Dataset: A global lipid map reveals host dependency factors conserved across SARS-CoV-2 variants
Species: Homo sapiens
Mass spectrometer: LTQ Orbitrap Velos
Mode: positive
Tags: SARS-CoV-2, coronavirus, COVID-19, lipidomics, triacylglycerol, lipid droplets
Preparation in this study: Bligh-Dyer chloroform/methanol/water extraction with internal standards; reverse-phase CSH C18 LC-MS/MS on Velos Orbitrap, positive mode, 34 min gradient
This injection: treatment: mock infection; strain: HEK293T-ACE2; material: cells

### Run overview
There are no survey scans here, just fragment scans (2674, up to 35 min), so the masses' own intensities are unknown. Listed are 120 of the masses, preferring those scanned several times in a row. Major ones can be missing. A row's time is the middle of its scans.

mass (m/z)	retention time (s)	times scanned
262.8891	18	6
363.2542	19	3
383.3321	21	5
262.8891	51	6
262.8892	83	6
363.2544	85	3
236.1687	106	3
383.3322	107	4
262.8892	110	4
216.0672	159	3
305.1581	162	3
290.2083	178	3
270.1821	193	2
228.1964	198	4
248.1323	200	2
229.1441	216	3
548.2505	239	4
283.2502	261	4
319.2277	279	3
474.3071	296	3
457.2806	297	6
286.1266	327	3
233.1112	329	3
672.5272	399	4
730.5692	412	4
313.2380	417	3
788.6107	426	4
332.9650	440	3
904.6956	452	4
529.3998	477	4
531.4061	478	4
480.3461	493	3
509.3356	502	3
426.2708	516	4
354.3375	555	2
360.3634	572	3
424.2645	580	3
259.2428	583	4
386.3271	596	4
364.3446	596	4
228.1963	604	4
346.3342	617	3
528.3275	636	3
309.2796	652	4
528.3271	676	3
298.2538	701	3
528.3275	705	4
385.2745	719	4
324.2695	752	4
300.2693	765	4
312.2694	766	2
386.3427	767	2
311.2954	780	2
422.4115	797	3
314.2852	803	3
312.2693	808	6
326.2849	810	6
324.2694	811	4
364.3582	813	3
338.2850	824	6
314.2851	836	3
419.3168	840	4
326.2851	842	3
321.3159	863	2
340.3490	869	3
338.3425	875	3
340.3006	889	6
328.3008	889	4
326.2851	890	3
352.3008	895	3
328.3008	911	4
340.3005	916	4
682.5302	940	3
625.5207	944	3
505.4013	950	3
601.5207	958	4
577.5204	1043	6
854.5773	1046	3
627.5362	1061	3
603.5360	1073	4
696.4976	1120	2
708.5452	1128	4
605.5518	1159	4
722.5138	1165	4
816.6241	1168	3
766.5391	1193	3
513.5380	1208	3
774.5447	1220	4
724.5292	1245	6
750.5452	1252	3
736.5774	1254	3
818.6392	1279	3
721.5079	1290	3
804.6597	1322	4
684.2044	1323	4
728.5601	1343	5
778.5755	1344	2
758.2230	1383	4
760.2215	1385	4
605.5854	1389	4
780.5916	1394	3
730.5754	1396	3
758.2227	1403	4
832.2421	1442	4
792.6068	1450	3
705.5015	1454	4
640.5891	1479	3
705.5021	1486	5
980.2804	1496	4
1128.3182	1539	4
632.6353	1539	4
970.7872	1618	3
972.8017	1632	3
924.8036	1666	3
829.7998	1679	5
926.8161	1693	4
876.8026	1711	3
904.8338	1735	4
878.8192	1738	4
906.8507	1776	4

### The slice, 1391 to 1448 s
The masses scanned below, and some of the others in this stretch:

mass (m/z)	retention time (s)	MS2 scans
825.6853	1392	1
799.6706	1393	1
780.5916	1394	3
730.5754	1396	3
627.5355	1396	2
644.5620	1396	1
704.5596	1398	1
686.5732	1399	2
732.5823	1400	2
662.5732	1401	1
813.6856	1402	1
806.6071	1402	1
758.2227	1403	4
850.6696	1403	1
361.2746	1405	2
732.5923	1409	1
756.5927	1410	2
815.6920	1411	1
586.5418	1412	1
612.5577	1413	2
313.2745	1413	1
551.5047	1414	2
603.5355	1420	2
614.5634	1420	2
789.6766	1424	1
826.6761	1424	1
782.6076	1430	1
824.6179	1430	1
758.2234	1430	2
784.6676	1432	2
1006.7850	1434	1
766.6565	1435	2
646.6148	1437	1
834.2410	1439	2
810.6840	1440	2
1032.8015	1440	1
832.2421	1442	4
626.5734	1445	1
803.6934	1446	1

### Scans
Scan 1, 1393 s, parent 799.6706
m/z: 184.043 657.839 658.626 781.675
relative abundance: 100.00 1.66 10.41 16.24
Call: Best ion formula, uncertain: C46H92N2O6P+.

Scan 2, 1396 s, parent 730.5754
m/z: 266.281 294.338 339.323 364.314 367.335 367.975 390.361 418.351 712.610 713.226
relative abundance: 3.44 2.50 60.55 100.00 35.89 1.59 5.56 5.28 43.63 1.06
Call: Best ion formula, uncertain: C41H81NO7P+. A better scan would help confirm this.

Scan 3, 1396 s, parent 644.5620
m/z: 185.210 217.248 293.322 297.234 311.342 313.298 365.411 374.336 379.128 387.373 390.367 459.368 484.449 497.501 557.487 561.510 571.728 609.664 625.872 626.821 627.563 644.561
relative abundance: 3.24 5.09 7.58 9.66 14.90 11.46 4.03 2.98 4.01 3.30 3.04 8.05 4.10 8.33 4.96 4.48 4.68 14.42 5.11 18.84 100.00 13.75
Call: Best ion formula, uncertain: C41H74NO4+.
Annotated peaks:
- 293.322 C21H41+
- 627.563 C41H73NO3+•
- 644.561 C41H74NO4+ precursor

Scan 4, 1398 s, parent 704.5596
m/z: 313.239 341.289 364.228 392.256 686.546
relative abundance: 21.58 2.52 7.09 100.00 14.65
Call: [M+H]+ of PE O-34:1, C39H78NO7P. A better scan would help confirm this.
Annotated peaks:
- 313.239 C18H33O4+
- 392.256 C19H39NO5P+

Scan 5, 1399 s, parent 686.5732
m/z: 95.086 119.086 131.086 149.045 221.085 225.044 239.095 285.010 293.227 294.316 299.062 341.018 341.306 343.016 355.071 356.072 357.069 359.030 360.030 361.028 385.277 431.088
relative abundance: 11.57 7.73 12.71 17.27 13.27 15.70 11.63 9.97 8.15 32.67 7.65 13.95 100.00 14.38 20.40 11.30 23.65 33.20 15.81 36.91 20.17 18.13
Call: Composition C43H76NO5+; not identified further.

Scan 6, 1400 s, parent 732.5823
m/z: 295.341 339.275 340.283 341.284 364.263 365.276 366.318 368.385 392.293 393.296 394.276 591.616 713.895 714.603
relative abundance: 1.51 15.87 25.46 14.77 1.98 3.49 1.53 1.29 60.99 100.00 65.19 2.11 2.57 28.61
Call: Best ion formula, uncertain: C41H81NO7P+. The selected precursor is its M+2 isotope peak.

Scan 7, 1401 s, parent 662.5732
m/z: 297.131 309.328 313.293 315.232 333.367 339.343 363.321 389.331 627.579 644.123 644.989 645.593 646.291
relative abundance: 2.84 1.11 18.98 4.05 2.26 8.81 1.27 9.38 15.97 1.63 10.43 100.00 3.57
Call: Composition C41H76NO5+; not identified further. A better scan would help confirm this. Much of the strong signal is not assigned to this ion.

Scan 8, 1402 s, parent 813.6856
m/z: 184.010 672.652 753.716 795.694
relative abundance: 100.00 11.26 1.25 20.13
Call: Best ion formula, uncertain: C47H94N2O6P+. A better scan would help confirm this.

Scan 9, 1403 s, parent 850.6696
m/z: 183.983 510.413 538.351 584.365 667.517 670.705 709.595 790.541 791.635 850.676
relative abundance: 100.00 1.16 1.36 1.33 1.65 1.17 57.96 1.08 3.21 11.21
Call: Best ion formula, uncertain: C50H93NO7P+. A better scan would help confirm this. Much of the strong signal is not assigned to this ion.

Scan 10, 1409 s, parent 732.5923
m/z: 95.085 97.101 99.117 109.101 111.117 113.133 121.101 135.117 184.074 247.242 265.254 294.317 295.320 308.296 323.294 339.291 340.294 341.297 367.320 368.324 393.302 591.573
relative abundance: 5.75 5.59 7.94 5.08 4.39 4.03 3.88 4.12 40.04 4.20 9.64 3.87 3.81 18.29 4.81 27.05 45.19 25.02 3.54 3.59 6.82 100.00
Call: Best ion formula, uncertain: C41H83NO7P+. Likely class: Glycerophospholipids.
Annotated peaks:
- 95.085 C7H11+
- 97.101 C7H13+
- 99.117 C7H15+
- 109.101 C8H13+
- 111.117 C8H15+
- 113.133 C8H17+
- 135.117 C10H15+
- 184.074 C5H15NO4P+
- 265.254 C18H33O+
- 308.296 C20H38NO+
- 339.291 C21H39O3+
- 393.302 C24H41O4+
- 591.573 C39H75O3+

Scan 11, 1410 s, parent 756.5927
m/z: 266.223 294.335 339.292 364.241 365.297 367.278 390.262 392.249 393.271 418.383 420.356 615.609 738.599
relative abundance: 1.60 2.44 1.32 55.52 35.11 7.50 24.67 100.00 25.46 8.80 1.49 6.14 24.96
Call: Composition C43H83NO7P+; not identified further. Likely class: Glycerophospholipids. A better scan would help confirm this.
Annotated peaks:
- 392.249 C23H37O3P+•
- 615.609 C42H79O2+

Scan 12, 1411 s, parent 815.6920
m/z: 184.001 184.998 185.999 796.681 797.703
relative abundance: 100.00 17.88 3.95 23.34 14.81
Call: Best ion formula, uncertain: C47H94N2O6P+. The selected precursor is its M+2 isotope peak.

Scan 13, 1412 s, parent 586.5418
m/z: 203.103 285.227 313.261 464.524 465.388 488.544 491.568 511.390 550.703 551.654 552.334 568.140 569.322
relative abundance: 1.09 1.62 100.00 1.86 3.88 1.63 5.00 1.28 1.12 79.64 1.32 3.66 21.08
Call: Best ion formula, uncertain: C35H72NO5+. Much of the strong signal is not assigned to this ion.

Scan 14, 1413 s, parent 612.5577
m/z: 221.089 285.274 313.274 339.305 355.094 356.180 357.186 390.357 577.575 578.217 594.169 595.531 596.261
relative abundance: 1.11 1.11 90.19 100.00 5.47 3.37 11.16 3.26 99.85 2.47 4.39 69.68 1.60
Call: Composition C37H74NO5+; not identified further. A better scan would help confirm this. Much of the strong signal is not assigned to this ion.

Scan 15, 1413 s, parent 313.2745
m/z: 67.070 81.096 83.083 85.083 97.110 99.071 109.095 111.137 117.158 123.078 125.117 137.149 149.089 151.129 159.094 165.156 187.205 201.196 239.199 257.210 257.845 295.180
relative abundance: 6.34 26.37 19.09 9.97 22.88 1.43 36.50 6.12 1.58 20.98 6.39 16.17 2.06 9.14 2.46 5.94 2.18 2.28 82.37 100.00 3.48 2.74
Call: Best ion formula, uncertain: C19H37O3+. A better scan would help confirm this.

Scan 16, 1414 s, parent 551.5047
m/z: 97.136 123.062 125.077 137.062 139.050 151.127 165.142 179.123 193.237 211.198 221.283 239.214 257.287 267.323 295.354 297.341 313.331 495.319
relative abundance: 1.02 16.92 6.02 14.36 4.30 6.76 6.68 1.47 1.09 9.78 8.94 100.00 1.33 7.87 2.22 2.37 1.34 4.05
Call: Composition C35H67O4+; not identified further. A better scan would help confirm this. Much of the strong signal is not assigned to this ion.

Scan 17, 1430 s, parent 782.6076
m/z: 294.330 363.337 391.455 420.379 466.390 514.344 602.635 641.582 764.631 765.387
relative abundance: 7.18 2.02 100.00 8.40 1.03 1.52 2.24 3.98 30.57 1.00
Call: Best ion formula, uncertain: C45H85NO7P+. Much of the strong signal is not assigned to this ion.

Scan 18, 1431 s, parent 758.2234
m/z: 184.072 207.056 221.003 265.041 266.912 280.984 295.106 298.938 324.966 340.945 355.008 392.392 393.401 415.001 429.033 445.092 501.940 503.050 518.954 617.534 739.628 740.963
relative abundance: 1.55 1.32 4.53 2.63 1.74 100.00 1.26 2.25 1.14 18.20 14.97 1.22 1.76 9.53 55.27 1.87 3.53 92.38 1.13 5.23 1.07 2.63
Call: Reads as siloxane background ion. A better scan would help confirm this.

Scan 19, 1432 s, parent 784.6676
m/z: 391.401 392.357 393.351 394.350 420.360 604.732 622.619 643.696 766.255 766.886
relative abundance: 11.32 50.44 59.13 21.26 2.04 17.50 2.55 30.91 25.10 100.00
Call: Best ion formula, uncertain: C46H90NO8+. Much of the strong signal is not assigned to this ion.

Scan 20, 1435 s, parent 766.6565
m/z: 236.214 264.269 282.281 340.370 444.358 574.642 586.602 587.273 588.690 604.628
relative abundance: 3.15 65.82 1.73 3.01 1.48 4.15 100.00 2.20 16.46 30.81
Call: Composition C46H88NO7+; not identified further. A better scan would help confirm this.

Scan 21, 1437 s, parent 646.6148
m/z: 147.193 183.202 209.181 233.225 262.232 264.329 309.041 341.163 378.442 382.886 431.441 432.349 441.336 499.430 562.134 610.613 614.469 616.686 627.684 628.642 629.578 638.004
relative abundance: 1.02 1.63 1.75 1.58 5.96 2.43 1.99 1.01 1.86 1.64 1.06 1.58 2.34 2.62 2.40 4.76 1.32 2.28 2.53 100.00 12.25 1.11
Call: Best ion formula, uncertain: C42H80NO3+. A better scan would help confirm this. Much of the strong signal is not assigned to this ion.

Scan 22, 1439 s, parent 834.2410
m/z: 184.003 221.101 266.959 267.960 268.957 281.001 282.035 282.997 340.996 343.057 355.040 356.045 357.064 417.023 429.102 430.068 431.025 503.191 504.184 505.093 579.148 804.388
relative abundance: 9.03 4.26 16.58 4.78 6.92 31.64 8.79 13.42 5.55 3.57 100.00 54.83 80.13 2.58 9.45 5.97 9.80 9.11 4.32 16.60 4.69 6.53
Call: Reads as siloxane background ion. A better scan would help confirm this.

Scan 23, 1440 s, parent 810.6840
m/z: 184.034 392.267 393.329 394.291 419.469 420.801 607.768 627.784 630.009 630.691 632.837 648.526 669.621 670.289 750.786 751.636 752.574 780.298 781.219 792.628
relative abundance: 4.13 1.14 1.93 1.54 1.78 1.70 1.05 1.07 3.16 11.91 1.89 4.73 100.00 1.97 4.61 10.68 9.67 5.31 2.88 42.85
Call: Best ion formula, uncertain: C48H92NO8+.
Annotated peaks:
- 630.691 C44H88N+
- 669.621 C45H81O3+
- 751.636 C45H85NO7+•

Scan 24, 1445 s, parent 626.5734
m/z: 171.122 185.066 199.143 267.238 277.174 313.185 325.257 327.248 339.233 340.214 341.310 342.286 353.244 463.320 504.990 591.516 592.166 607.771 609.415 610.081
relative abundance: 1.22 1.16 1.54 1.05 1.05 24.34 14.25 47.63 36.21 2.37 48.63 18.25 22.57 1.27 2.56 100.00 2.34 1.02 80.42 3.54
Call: Best ion formula, uncertain: C38H76NO5+.

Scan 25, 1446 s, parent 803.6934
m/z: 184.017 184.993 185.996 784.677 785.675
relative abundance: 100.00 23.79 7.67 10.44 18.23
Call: Tentatively the lipid SM 41:1;O2 (C46H93N2O6P, [M+H]+). The selected precursor is its M+2 isotope peak.

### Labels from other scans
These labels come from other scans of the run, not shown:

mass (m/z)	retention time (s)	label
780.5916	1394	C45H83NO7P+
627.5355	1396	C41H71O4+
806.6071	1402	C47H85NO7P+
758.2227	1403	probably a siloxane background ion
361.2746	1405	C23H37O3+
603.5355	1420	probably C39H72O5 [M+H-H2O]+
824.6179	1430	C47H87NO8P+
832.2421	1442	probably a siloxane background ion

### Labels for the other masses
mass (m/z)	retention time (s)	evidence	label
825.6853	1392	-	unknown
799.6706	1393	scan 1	tentatively C46H92N2O6P+
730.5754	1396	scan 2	tentatively C41H81NO7P+
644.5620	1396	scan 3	tentatively C41H74NO4+
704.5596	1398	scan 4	likely PE O-34:1, C39H78NO7P [M+H]+
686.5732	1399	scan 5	probably C43H76NO5+
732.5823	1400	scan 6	perhaps an isotope peak of C41H81NO7P+
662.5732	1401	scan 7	probably C41H76NO5+ (the spectrum may be mixed)
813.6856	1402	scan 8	tentatively C47H94N2O6P+
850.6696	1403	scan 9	tentatively C50H93NO7P+ (the spectrum may be mixed)
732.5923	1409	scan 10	tentatively C41H83NO7P+
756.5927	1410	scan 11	probably C43H83NO7P+
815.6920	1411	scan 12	perhaps an isotope peak of C47H94N2O6P+
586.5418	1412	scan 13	tentatively C35H72NO5+ (the spectrum may be mixed)
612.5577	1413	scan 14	probably C37H74NO5+ (the spectrum may be mixed)
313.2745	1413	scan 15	tentatively C19H37O3+
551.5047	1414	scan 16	probably C35H67O4+ (the spectrum may be mixed)
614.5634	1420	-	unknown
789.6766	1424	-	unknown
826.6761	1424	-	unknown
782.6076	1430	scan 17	tentatively C45H85NO7P+ (the spectrum may be mixed)
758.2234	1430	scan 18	probably a siloxane background ion
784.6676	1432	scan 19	tentatively C46H90NO8+ (the spectrum may be mixed)
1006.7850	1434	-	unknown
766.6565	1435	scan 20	probably C46H88NO7+
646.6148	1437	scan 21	tentatively C42H80NO3+ (the spectrum may be mixed)
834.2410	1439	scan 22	probably a siloxane background ion
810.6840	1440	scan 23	tentatively C48H92NO8+
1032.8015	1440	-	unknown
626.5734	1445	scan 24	tentatively C38H76NO5+
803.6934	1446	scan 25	perhaps an isotope peak of C46H94N2O6P+